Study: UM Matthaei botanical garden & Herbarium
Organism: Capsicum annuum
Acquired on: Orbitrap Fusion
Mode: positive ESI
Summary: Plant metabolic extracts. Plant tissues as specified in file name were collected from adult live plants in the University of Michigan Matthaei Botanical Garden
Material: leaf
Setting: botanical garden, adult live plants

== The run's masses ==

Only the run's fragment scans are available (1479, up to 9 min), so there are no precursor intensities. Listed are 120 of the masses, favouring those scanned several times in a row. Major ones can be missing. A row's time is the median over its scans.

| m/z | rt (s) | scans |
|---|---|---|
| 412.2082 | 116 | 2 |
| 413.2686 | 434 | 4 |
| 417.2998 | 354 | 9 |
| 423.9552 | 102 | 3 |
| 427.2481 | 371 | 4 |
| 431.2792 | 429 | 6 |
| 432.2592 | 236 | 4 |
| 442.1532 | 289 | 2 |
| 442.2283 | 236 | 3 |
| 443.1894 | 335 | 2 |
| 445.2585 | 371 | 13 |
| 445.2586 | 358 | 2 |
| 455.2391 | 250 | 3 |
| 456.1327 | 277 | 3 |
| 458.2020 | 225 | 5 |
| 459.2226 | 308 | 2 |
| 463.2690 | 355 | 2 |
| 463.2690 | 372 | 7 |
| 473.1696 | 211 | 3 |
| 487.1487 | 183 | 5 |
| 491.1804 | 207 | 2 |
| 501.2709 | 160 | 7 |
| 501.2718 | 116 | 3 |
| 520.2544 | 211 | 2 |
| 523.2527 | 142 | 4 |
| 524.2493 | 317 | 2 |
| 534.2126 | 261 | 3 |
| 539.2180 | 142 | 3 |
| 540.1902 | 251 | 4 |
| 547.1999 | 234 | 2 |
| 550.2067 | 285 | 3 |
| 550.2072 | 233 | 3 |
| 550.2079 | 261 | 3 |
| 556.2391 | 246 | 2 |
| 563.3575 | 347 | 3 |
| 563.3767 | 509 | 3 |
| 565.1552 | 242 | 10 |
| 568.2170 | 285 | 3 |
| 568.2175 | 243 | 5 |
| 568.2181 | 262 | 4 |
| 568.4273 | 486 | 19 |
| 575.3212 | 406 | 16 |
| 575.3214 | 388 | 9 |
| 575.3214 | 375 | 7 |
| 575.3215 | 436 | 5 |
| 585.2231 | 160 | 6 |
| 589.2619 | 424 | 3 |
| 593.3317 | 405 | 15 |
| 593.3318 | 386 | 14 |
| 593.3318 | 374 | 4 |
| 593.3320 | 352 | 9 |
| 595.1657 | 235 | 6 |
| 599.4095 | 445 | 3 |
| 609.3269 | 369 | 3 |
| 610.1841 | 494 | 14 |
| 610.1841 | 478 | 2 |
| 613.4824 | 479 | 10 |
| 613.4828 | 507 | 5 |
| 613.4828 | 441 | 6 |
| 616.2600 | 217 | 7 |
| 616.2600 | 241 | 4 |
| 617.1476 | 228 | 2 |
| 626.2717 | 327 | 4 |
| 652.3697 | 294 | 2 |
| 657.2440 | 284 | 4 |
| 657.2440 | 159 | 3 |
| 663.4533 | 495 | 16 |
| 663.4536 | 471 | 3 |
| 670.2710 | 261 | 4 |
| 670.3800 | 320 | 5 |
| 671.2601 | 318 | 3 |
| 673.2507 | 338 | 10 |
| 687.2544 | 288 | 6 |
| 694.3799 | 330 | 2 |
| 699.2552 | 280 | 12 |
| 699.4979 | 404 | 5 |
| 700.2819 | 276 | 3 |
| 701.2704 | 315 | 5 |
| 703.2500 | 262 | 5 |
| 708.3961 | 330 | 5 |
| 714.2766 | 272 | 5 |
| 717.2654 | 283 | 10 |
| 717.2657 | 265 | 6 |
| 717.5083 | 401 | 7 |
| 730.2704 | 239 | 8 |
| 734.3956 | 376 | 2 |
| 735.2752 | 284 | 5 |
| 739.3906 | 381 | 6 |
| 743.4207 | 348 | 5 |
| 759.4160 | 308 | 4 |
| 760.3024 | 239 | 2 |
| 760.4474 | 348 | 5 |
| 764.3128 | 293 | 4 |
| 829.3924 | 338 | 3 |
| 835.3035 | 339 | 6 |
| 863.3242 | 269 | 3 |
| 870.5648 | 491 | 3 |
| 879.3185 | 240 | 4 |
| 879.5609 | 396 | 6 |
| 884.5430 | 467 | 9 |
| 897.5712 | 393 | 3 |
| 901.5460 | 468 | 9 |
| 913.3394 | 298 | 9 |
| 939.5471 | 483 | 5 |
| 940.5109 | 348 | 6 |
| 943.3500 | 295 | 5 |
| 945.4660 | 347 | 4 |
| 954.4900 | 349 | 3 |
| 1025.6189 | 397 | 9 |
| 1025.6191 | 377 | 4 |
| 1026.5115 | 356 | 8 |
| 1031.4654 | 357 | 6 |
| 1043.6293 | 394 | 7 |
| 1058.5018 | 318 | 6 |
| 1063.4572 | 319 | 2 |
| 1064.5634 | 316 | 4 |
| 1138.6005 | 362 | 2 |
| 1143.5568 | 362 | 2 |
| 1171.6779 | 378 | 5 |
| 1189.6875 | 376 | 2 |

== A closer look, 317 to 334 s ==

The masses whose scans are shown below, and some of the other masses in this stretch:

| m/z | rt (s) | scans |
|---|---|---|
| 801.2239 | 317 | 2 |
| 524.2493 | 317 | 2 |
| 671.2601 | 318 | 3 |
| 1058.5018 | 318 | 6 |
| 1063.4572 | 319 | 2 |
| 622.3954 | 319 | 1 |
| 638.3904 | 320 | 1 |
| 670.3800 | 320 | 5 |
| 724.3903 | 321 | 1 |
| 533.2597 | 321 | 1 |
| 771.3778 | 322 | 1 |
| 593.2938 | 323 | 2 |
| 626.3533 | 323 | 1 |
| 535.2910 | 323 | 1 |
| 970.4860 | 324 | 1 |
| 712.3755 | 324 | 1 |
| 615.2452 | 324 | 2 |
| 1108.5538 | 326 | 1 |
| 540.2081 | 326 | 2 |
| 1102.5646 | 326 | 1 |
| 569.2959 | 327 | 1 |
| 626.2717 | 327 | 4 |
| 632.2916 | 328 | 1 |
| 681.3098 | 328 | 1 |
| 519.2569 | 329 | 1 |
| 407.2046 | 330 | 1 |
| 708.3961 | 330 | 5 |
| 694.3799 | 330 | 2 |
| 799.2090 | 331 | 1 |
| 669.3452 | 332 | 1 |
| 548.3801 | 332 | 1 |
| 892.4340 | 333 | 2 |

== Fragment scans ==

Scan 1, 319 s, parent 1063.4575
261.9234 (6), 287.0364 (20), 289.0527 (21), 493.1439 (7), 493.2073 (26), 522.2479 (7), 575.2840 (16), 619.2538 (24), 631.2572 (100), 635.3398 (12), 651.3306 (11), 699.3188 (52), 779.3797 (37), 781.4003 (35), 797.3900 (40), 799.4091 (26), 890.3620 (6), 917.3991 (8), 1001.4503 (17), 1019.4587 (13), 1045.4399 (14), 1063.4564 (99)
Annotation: C47H76NaO25+; most likely C47H76O25 as [M+Na]+. No structure assigned. Another ion of the same compound would help confirm this.
Peak formulas, by exact mass:
  m/z 289.0527 C9H14NaO9+
  m/z 493.1439 C34H21O4+
  m/z 493.2073 C25H33O10+
  m/z 631.2572 C27H44NaO15+
  m/z 635.3398 C32H52NaO11+
  m/z 699.3188 C32H52NaO15+
  m/z 799.4091 C38H64NaO16+
  m/z 917.3991 C41H66NaO21+ (loss of C6H10O4)
  m/z 1063.4564 precursor

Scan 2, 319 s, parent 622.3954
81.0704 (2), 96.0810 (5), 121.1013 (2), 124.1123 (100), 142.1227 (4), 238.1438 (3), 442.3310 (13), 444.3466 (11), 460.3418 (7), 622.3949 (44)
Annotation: Neutral losses: C6H12O6 to 442.3310. Ranked ion formulas (unconfirmed): C34H56NO9+, score 0.79. Under C34H56NO9+: fragments: 460.3418 C28H46NO4+, 444.3466 C28H46NO3+, 442.3310 C28H44NO3+. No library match.

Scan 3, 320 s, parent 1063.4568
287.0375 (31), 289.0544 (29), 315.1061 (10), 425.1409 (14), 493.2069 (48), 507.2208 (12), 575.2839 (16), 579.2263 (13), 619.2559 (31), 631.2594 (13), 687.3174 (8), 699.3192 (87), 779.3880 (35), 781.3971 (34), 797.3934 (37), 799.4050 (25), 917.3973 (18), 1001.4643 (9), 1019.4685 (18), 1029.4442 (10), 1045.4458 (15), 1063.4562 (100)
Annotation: C47H76NaO25+; most likely C47H76O25 as [M+Na]+. No structure assigned. Another ion of the same compound would help confirm this.
Peak formulas, by exact mass:
  m/z 287.0375 C9H12NaO9+
  m/z 315.1061 C12H20NaO8+
  m/z 425.1409 C18H26NaO10+
  m/z 493.2069 C25H33O10+
  m/z 507.2208 C24H36NaO10+
  m/z 619.2559 C26H44NaO15+
  m/z 699.3192 C32H52NaO15+
  m/z 779.3880 C31H64NaO20+
  m/z 781.3971 C38H62NaO15+
  m/z 797.3934 C38H62NaO16+
  m/z 917.3973 C41H66NaO21+ (loss of C6H10O4)
  m/z 1019.4685 C46H76NaO23+ (loss of CO2)
  m/z 1045.4458 C47H74NaO24+ (loss of H2O)
  m/z 1063.4562 precursor

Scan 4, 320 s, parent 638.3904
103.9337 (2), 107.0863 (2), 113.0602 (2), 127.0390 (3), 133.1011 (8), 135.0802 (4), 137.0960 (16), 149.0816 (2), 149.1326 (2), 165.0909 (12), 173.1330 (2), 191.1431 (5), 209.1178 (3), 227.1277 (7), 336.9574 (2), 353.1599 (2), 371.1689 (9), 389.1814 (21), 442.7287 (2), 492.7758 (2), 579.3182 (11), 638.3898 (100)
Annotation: Neutral losses: C3H9N to 579.3182. Ranked ion formulas (unconfirmed): C34H56NO10+, score 0.63. Under C34H56NO10+: peaks explained: 579.3182 C31H47O10+, 389.1814 C18H29O9+, 353.1599 C18H25O7+, 227.1277 C12H19O4+, 209.1178 C12H17O3+, 191.1431 C13H19O+, 173.1330 C13H17+, 165.0909 C10H13O2+, 149.1326 C11H17+, 149.0816 C6H13O4+, 137.0960 C9H13O+, 135.0802 C9H11O+, 133.1011 C10H13+, 127.0390 C6H7O3+, 113.0602 C6H9O2+, 107.0863 C8H11+. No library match.

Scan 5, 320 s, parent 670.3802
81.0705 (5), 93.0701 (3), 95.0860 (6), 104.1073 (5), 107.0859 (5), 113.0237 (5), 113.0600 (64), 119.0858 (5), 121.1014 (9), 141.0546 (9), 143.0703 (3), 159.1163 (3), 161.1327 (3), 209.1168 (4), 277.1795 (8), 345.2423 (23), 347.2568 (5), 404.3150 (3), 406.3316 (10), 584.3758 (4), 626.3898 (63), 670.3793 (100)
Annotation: Best ion formula, uncertain: C34H56NO12+. This scan alone may not settle the call.
Peak formulas, by exact mass:
  m/z 81.0705 C6H9+
  m/z 93.0701 C7H9+
  m/z 95.0860 C7H11+
  m/z 107.0859 C8H11+
  m/z 113.0237 C5H5O3+
  m/z 113.0600 C6H9O2+
  m/z 119.0858 C9H11+
  m/z 121.1014 C9H13+
  m/z 141.0546 C7H9O3+
  m/z 143.0703 C7H11O3+
  m/z 159.1163 C12H15+
  m/z 161.1327 C12H17+
  m/z 209.1168 C12H17O3+
  m/z 277.1795 C17H25O3+
  m/z 345.2423 C22H33O3+
  m/z 404.3150 C25H42NO3+
  m/z 406.3316 C25H44NO3+
  m/z 626.3898 C33H56NO10+ (loss of CO2)
  m/z 670.3793 precursor

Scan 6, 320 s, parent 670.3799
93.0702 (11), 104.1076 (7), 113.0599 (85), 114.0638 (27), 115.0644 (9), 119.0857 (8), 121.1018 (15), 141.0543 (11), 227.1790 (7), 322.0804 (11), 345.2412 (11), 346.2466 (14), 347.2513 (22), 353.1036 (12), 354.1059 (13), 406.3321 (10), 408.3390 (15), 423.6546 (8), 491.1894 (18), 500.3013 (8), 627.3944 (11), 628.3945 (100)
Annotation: The ion is C34H56NO12+. This scan alone may not settle the call.

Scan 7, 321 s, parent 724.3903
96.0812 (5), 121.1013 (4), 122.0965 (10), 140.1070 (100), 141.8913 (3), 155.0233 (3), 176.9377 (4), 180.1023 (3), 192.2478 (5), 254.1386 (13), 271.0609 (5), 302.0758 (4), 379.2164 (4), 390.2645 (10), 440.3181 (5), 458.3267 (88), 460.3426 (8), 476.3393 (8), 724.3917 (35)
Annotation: Small ions: 140.1070 C8H14NO+, 122.0965 C8H12N+, 96.0812 C6H10N+. Formula: undetermined. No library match.

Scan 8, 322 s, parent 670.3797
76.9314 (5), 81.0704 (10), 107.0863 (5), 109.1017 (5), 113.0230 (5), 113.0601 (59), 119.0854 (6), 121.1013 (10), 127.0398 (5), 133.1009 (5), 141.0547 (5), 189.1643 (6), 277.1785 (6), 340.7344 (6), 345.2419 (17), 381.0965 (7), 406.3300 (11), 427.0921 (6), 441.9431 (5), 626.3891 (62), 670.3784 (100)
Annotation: Best ion formula, uncertain: C34H56NO12+. This scan alone may not settle the call.
Peak formulas, by exact mass:
  m/z 81.0704 C6H9+
  m/z 107.0863 C8H11+
  m/z 109.1017 C8H13+
  m/z 113.0230 C5H5O3+
  m/z 113.0601 C6H9O2+
  m/z 119.0854 C9H11+
  m/z 121.1013 C9H13+
  m/z 127.0398 C6H7O3+
  m/z 133.1009 C10H13+
  m/z 141.0547 C7H9O3+
  m/z 189.1643 C14H21+
  m/z 345.2419 C22H33O3+
  m/z 626.3891 C33H56NO10+ (loss of CO2)
  m/z 670.3784 precursor

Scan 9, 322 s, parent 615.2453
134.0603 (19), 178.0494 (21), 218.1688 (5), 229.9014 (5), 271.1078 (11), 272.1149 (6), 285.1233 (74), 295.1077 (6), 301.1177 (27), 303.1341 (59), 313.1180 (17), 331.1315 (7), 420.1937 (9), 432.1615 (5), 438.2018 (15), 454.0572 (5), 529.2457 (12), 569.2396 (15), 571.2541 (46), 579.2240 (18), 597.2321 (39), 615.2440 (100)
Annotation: C33H35N4O8+; most likely C33H34N4O8 as [M+H]+. No structure assigned. Likely class: Tetrapyrroles and derivatives.
Peak formulas, by exact mass:
  m/z 134.0603 C8H8NO+
  m/z 178.0494 C9H8NO3+
  m/z 271.1078 C15H15N2O3+
  m/z 285.1233 C16H17N2O3+
  m/z 295.1077 C17H15N2O3+
  m/z 301.1177 C16H17N2O4+
  m/z 303.1341 C16H19N2O4+
  m/z 313.1180 C17H17N2O4+
  m/z 438.2018 C24H28N3O5+ (loss of C9H7NO3)
  m/z 529.2457 C30H33N4O5+ (loss of C3H2O3)
  m/z 569.2396 C32H33N4O6+ (loss of CH2O2)
  m/z 571.2541 C32H35N4O6+ (loss of CO2)
  m/z 579.2240 C33H31N4O6+ (loss of 2 H2O)
  m/z 615.2440 precursor

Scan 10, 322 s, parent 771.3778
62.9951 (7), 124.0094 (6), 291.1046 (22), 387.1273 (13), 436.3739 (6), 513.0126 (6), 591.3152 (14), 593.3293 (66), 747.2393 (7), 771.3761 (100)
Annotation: Best ion formula, uncertain: C36H60NaO16+.
Peak formulas, by exact mass:
  m/z 291.1046 C10H20NaO8+
  m/z 387.1273 C15H24NaO10+
  m/z 591.3152 C30H48NaO10+ (loss of C6H12O6)
  m/z 593.3293 C30H50NaO10+ (loss of C6H10O6)
  m/z 771.3761 precursor

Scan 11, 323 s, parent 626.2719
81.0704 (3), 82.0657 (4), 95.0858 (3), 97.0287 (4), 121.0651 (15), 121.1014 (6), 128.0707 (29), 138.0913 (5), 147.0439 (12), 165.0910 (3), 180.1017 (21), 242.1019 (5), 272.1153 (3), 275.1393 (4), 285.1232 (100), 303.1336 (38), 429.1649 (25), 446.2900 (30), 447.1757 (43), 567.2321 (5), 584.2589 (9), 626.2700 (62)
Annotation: Small ions: 128.0707 C6H10NO2+, 121.1014 C9H13+, 121.0651 C8H9O+. Formula: undetermined. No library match.

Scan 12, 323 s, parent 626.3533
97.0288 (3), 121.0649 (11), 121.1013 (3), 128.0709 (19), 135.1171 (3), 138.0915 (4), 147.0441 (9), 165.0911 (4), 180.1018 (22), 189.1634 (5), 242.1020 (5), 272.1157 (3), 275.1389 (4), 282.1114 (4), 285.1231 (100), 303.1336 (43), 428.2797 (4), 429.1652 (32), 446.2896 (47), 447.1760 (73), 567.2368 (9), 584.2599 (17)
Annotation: Neutral losses: C6H12O6 to 446.2896. Small ions: 128.0709 C6H10NO2+, 121.0649 C8H9O+. Formula: undetermined. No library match.

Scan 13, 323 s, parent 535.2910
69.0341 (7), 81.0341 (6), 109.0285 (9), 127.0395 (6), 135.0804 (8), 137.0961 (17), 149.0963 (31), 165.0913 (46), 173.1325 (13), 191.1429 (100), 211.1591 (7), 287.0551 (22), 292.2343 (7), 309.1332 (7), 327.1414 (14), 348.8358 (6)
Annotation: Best ion formula, uncertain: C29H43O9+. This scan alone may not settle the call.
Peak formulas, by exact mass:
  m/z 69.0341 C4H5O+
  m/z 81.0341 C5H5O+
  m/z 109.0285 C6H5O2+
  m/z 127.0395 C6H7O3+
  m/z 135.0804 C9H11O+
  m/z 137.0961 C9H13O+
  m/z 149.0963 C10H13O+
  m/z 165.0913 C10H13O2+
  m/z 173.1325 C13H17+
  m/z 191.1429 C13H19O+
  m/z 287.0551 C15H11O6+
  m/z 309.1332 C16H21O6+
Candidates for C29H42O9 [M+H]+, with the chance of each:
  6% Micrandilactone C, CC1=CC(C(O)C(C)C2CC(O)C3(O)C4CCC5C(C)(C)OC6CC(=O)OC65CC4(O)CCC23C)OC1=O
  4% CC1OC(=O)C(C)C1CC(=O)C(C)(O)C1CCC2(O)C3=CC(=O)C4CC(O)C(O)CC4(C)C3CC(O)C12C
  90% not listed

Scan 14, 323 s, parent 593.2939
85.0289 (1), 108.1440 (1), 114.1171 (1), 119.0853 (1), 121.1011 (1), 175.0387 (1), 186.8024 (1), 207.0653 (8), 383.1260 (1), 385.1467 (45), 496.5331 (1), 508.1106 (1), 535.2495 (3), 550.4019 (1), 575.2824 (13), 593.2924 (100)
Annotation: Neutral losses: H2O to 575.2824. Ranked ion formulas (unconfirmed): C29H46NaO11+, score 0.76. If right, neutral C29H46O11, [M+Na]+. Under C29H46NaO11+: fragment formulas: 575.2824 C29H44NaO10+, 385.1467 C16H26NaO9+, 207.0653 C11H11O4+. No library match.

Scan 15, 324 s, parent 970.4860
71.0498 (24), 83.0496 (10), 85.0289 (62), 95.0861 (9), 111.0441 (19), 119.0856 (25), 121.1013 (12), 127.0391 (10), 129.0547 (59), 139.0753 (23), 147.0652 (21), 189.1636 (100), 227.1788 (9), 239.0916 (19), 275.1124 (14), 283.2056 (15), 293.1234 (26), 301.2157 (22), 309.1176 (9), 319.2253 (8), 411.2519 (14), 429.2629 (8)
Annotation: Best ion formula, uncertain: C44H76NO22+. Another ion of the same compound would help confirm this.
Peak formulas, by exact mass:
  m/z 71.0498 C4H7O+
  m/z 83.0496 C5H7O+
  m/z 85.0289 C4H5O2+
  m/z 95.0861 C7H11+
  m/z 111.0441 C6H7O2+
  m/z 119.0856 C9H11+
  m/z 121.1013 C9H13+
  m/z 127.0391 C6H7O3+
  m/z 129.0547 C6H9O3+
  m/z 139.0753 C8H11O2+
  m/z 147.0652 C6H11O4+
  m/z 189.1636 C14H21+
  m/z 227.1788 C17H23+
  m/z 239.0916 C12H15O5+
  m/z 275.1124 C12H19O7+
  m/z 283.2056 C20H27O+
  m/z 293.1234 C12H21O8+
  m/z 301.2157 C20H29O2+
  m/z 309.1176 C12H21O9+
  m/z 429.2629 C26H37O5+

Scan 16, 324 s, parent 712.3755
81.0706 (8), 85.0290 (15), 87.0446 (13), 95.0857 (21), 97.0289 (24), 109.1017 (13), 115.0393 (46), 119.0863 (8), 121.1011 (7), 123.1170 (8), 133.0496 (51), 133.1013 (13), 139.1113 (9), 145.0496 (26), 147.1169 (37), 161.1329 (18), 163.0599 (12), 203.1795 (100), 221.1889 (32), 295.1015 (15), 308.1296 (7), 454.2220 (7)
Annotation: C32H58NO16+; most likely C32H54O16 as [M+NH4]+. No structure assigned. Likely class: Prenol lipids.
Peak formulas, by exact mass:
  m/z 81.0706 C6H9+
  m/z 85.0290 C4H5O2+
  m/z 87.0446 C4H7O2+
  m/z 95.0857 C7H11+
  m/z 97.0289 C5H5O2+
  m/z 109.1017 C8H13+
  m/z 115.0393 C5H7O3+
  m/z 119.0863 C9H11+
  m/z 121.1011 C9H13+
  m/z 123.1170 C9H15+
  m/z 133.0496 C5H9O4+
  m/z 133.1013 C10H13+
  m/z 139.1113 C9H15O+
  m/z 145.0496 C6H9O4+
  m/z 147.1169 C11H15+
  m/z 161.1329 C12H17+
  m/z 163.0599 C6H11O5+
  m/z 203.1795 C15H23+

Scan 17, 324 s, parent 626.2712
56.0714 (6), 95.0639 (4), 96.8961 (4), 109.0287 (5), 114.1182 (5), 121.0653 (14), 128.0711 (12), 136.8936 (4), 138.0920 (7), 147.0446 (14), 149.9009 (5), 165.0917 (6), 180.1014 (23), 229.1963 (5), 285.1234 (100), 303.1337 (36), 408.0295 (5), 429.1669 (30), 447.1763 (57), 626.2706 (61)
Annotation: Small ions: 128.0711 C6H10NO2+, 121.0653 C8H9O+, 109.0287 C6H5O2+. Formula: undetermined. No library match.

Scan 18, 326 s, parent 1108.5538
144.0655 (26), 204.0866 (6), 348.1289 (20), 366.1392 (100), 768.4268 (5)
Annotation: Best ion formula, uncertain: C52H86NO24+.
Peak formulas, by exact mass:
  m/z 204.0866 C8H14NO5+
  m/z 348.1289 C14H22NO9+
  m/z 366.1392 C14H24NO10+

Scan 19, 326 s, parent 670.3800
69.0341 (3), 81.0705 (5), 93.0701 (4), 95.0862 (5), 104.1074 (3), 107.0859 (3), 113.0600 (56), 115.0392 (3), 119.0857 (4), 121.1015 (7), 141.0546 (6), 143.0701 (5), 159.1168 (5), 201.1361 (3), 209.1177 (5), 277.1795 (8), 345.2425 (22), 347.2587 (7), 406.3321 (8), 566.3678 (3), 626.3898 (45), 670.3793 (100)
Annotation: The ion is C34H56NO12+. This scan alone may not settle the call.
Peak formulas, by exact mass:
  m/z 69.0341 C4H5O+
  m/z 81.0705 C6H9+
  m/z 93.0701 C7H9+
  m/z 95.0862 C7H11+
  m/z 107.0859 C8H11+
  m/z 113.0600 C6H9O2+
  m/z 115.0392 C5H7O3+
  m/z 119.0857 C9H11+
  m/z 121.1015 C9H13+
  m/z 141.0546 C7H9O3+
  m/z 143.0701 C7H11O3+
  m/z 159.1168 C12H15+
  m/z 209.1177 C12H17O3+
  m/z 277.1795 C17H25O3+
  m/z 345.2425 C22H33O3+
  m/z 347.2587 C22H35O3+
  m/z 406.3321 C25H44NO3+
  m/z 566.3678 C31H52NO8+ (loss of C3H4O4)
  m/z 626.3898 C33H56NO10+ (loss of CO2)
  m/z 670.3793 precursor

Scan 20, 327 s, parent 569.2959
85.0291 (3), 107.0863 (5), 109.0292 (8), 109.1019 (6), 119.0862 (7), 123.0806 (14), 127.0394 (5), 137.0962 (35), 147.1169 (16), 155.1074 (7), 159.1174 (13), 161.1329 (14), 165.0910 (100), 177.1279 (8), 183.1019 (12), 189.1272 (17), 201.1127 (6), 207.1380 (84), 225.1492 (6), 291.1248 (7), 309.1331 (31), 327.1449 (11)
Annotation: Best ion formula, uncertain: C29H45O11+. This scan alone may not settle the call.
Peak formulas, by exact mass:
  m/z 107.0863 C8H11+
  m/z 109.0292 C6H5O2+
  m/z 109.1019 C8H13+
  m/z 119.0862 C9H11+
  m/z 123.0806 C8H11O+
  m/z 127.0394 C6H7O3+
  m/z 137.0962 C9H13O+
  m/z 147.1169 C11H15+
  m/z 155.1074 C9H15O2+
  m/z 159.1174 C12H15+
  m/z 161.1329 C12H17+
  m/z 165.0910 C10H13O2+
  m/z 177.1279 C12H17O+
  m/z 183.1019 C10H15O3+
  m/z 189.1272 C13H17O+
  m/z 201.1127 C10H17O4+
  m/z 207.1380 C13H19O2+
  m/z 225.1492 C13H21O3+
  m/z 309.1331 C16H21O6+
  m/z 327.1449 C16H23O7+

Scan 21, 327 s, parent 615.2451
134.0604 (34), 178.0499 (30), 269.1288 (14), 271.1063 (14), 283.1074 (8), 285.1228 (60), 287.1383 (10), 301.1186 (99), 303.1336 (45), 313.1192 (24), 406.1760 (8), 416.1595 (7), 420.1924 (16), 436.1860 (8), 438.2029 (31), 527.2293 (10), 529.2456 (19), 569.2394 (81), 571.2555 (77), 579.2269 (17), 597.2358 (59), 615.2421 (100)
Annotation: C33H35N4O8+; most likely C33H34N4O8 as [M+H]+. No structure assigned.
Peak formulas, by exact mass:
  m/z 134.0604 C8H8NO+
  m/z 178.0499 C9H8NO3+
  m/z 269.1288 C16H17N2O2+
  m/z 283.1074 C16H15N2O3+
  m/z 285.1228 C16H17N2O3+
  m/z 287.1383 C16H19N2O3+
  m/z 301.1186 C16H17N2O4+
  m/z 303.1336 C16H19N2O4+
  m/z 313.1192 C17H17N2O4+
  m/z 406.1760 C23H24N3O4+
  m/z 420.1924 C24H26N3O4+ (loss of C9H9NO4)
  m/z 436.1860 C24H26N3O5+ (loss of C9H9NO3)
  m/z 438.2029 C24H28N3O5+ (loss of C9H7NO3)
  m/z 527.2293 C30H31N4O5+ (loss of C3H4O3)
  m/z 529.2456 C30H33N4O5+ (loss of C3H2O3)
  m/z 569.2394 C32H33N4O6+ (loss of CH2O2)
  m/z 571.2555 C32H35N4O6+ (loss of CO2)
  m/z 597.2358 C33H33N4O7+ (loss of H2O)
  m/z 615.2421 precursor

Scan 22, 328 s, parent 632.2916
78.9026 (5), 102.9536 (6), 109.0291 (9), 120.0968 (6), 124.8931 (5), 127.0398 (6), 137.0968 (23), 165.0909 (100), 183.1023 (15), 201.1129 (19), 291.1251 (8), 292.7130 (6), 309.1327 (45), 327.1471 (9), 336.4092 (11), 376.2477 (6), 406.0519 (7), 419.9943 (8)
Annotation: C29H46NO14+; most likely C29H42O14 as [M+NH4]+. No structure assigned.
Peak formulas, by exact mass:
  m/z 109.0291 C6H5O2+
  m/z 127.0398 C6H7O3+
  m/z 137.0968 C9H13O+
  m/z 165.0909 C10H13O2+
  m/z 183.1023 C10H15O3+
  m/z 201.1129 C10H17O4+
  m/z 309.1327 C16H21O6+
  m/z 376.2477 C22H34NO4+

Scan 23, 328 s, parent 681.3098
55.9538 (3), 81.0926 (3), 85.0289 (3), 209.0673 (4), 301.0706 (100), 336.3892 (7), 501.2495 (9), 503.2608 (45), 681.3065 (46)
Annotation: C32H50NaO14+; most likely C32H50O14 as [M+Na]+. No structure assigned. This scan alone may not settle the call.
Peak formulas, by exact mass:
  m/z 301.0706 C16H13O6+
  m/z 503.2608 C26H40NaO8+ (loss of C6H10O6)
  m/z 681.3065 precursor

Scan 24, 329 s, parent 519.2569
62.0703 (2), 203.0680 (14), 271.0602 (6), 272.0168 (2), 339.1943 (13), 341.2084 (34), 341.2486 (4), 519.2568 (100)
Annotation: C26H40NaO9+; most likely C26H40O9 as [M+Na]+. No structure assigned.
Peak formulas, by exact mass:
  m/z 203.0680 C10H12NaO3+
  m/z 271.0602 C15H11O5+
  m/z 341.2084 C20H30NaO3+ (loss of C6H10O6)
  m/z 341.2486 C23H33O2+ (loss of C3H7NaO7)
  m/z 519.2568 precursor

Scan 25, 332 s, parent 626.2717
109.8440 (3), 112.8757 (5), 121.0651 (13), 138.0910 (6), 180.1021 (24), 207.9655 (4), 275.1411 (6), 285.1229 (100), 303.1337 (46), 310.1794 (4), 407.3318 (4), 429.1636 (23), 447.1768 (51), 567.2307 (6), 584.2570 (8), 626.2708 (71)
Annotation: Small ions: 138.0910 C8H12NO+, 121.0651 C8H9O+. Formula: undetermined. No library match.

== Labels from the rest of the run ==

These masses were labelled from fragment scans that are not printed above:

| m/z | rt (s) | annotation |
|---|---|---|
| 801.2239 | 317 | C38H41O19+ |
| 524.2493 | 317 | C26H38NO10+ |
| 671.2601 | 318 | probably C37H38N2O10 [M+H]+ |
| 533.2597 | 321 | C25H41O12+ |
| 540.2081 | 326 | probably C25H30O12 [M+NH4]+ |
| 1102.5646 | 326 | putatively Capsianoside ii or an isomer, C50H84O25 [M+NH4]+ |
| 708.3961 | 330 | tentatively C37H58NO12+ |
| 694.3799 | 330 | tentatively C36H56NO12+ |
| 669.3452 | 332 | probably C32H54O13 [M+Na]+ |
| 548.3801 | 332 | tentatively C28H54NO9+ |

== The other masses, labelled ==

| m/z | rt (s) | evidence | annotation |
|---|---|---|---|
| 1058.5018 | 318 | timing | probably [M+NH4]+ of the molecule that gives 1063.4572 (C47H76O25) |
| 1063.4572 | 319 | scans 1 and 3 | probably C47H76O25 [M+Na]+ |
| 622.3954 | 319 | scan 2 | unknown |
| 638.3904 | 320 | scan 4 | unknown |
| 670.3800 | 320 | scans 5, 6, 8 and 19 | tentatively C34H56NO12+ |
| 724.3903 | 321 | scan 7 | unknown |
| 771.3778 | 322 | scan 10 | tentatively C36H60NaO16+ |
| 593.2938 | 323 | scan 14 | unknown |
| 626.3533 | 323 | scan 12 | unknown |
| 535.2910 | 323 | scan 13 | tentatively C29H43O9+ |
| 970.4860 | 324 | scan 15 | tentatively C44H76NO22+ |
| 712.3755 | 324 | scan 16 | probably C32H54O16 [M+NH4]+ |
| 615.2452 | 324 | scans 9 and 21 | probably C33H34N4O8 [M+H]+ |
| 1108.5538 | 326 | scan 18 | tentatively C52H86NO24+ |
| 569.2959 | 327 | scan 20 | tentatively C29H45O11+ |
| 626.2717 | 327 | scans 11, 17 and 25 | unknown |
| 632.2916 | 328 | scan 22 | probably C29H42O14 [M+NH4]+ |
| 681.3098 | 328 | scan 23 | probably C32H50O14 [M+Na]+ |
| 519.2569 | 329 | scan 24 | probably C26H40O9 [M+Na]+ |
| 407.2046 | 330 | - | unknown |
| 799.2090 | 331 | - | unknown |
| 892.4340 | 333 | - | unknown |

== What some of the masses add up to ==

- At 319 s, 2 masses probably come from one molecule, C47H76O25: 1063.4572 [M+Na]+ and 1058.5018 [M+NH4]+.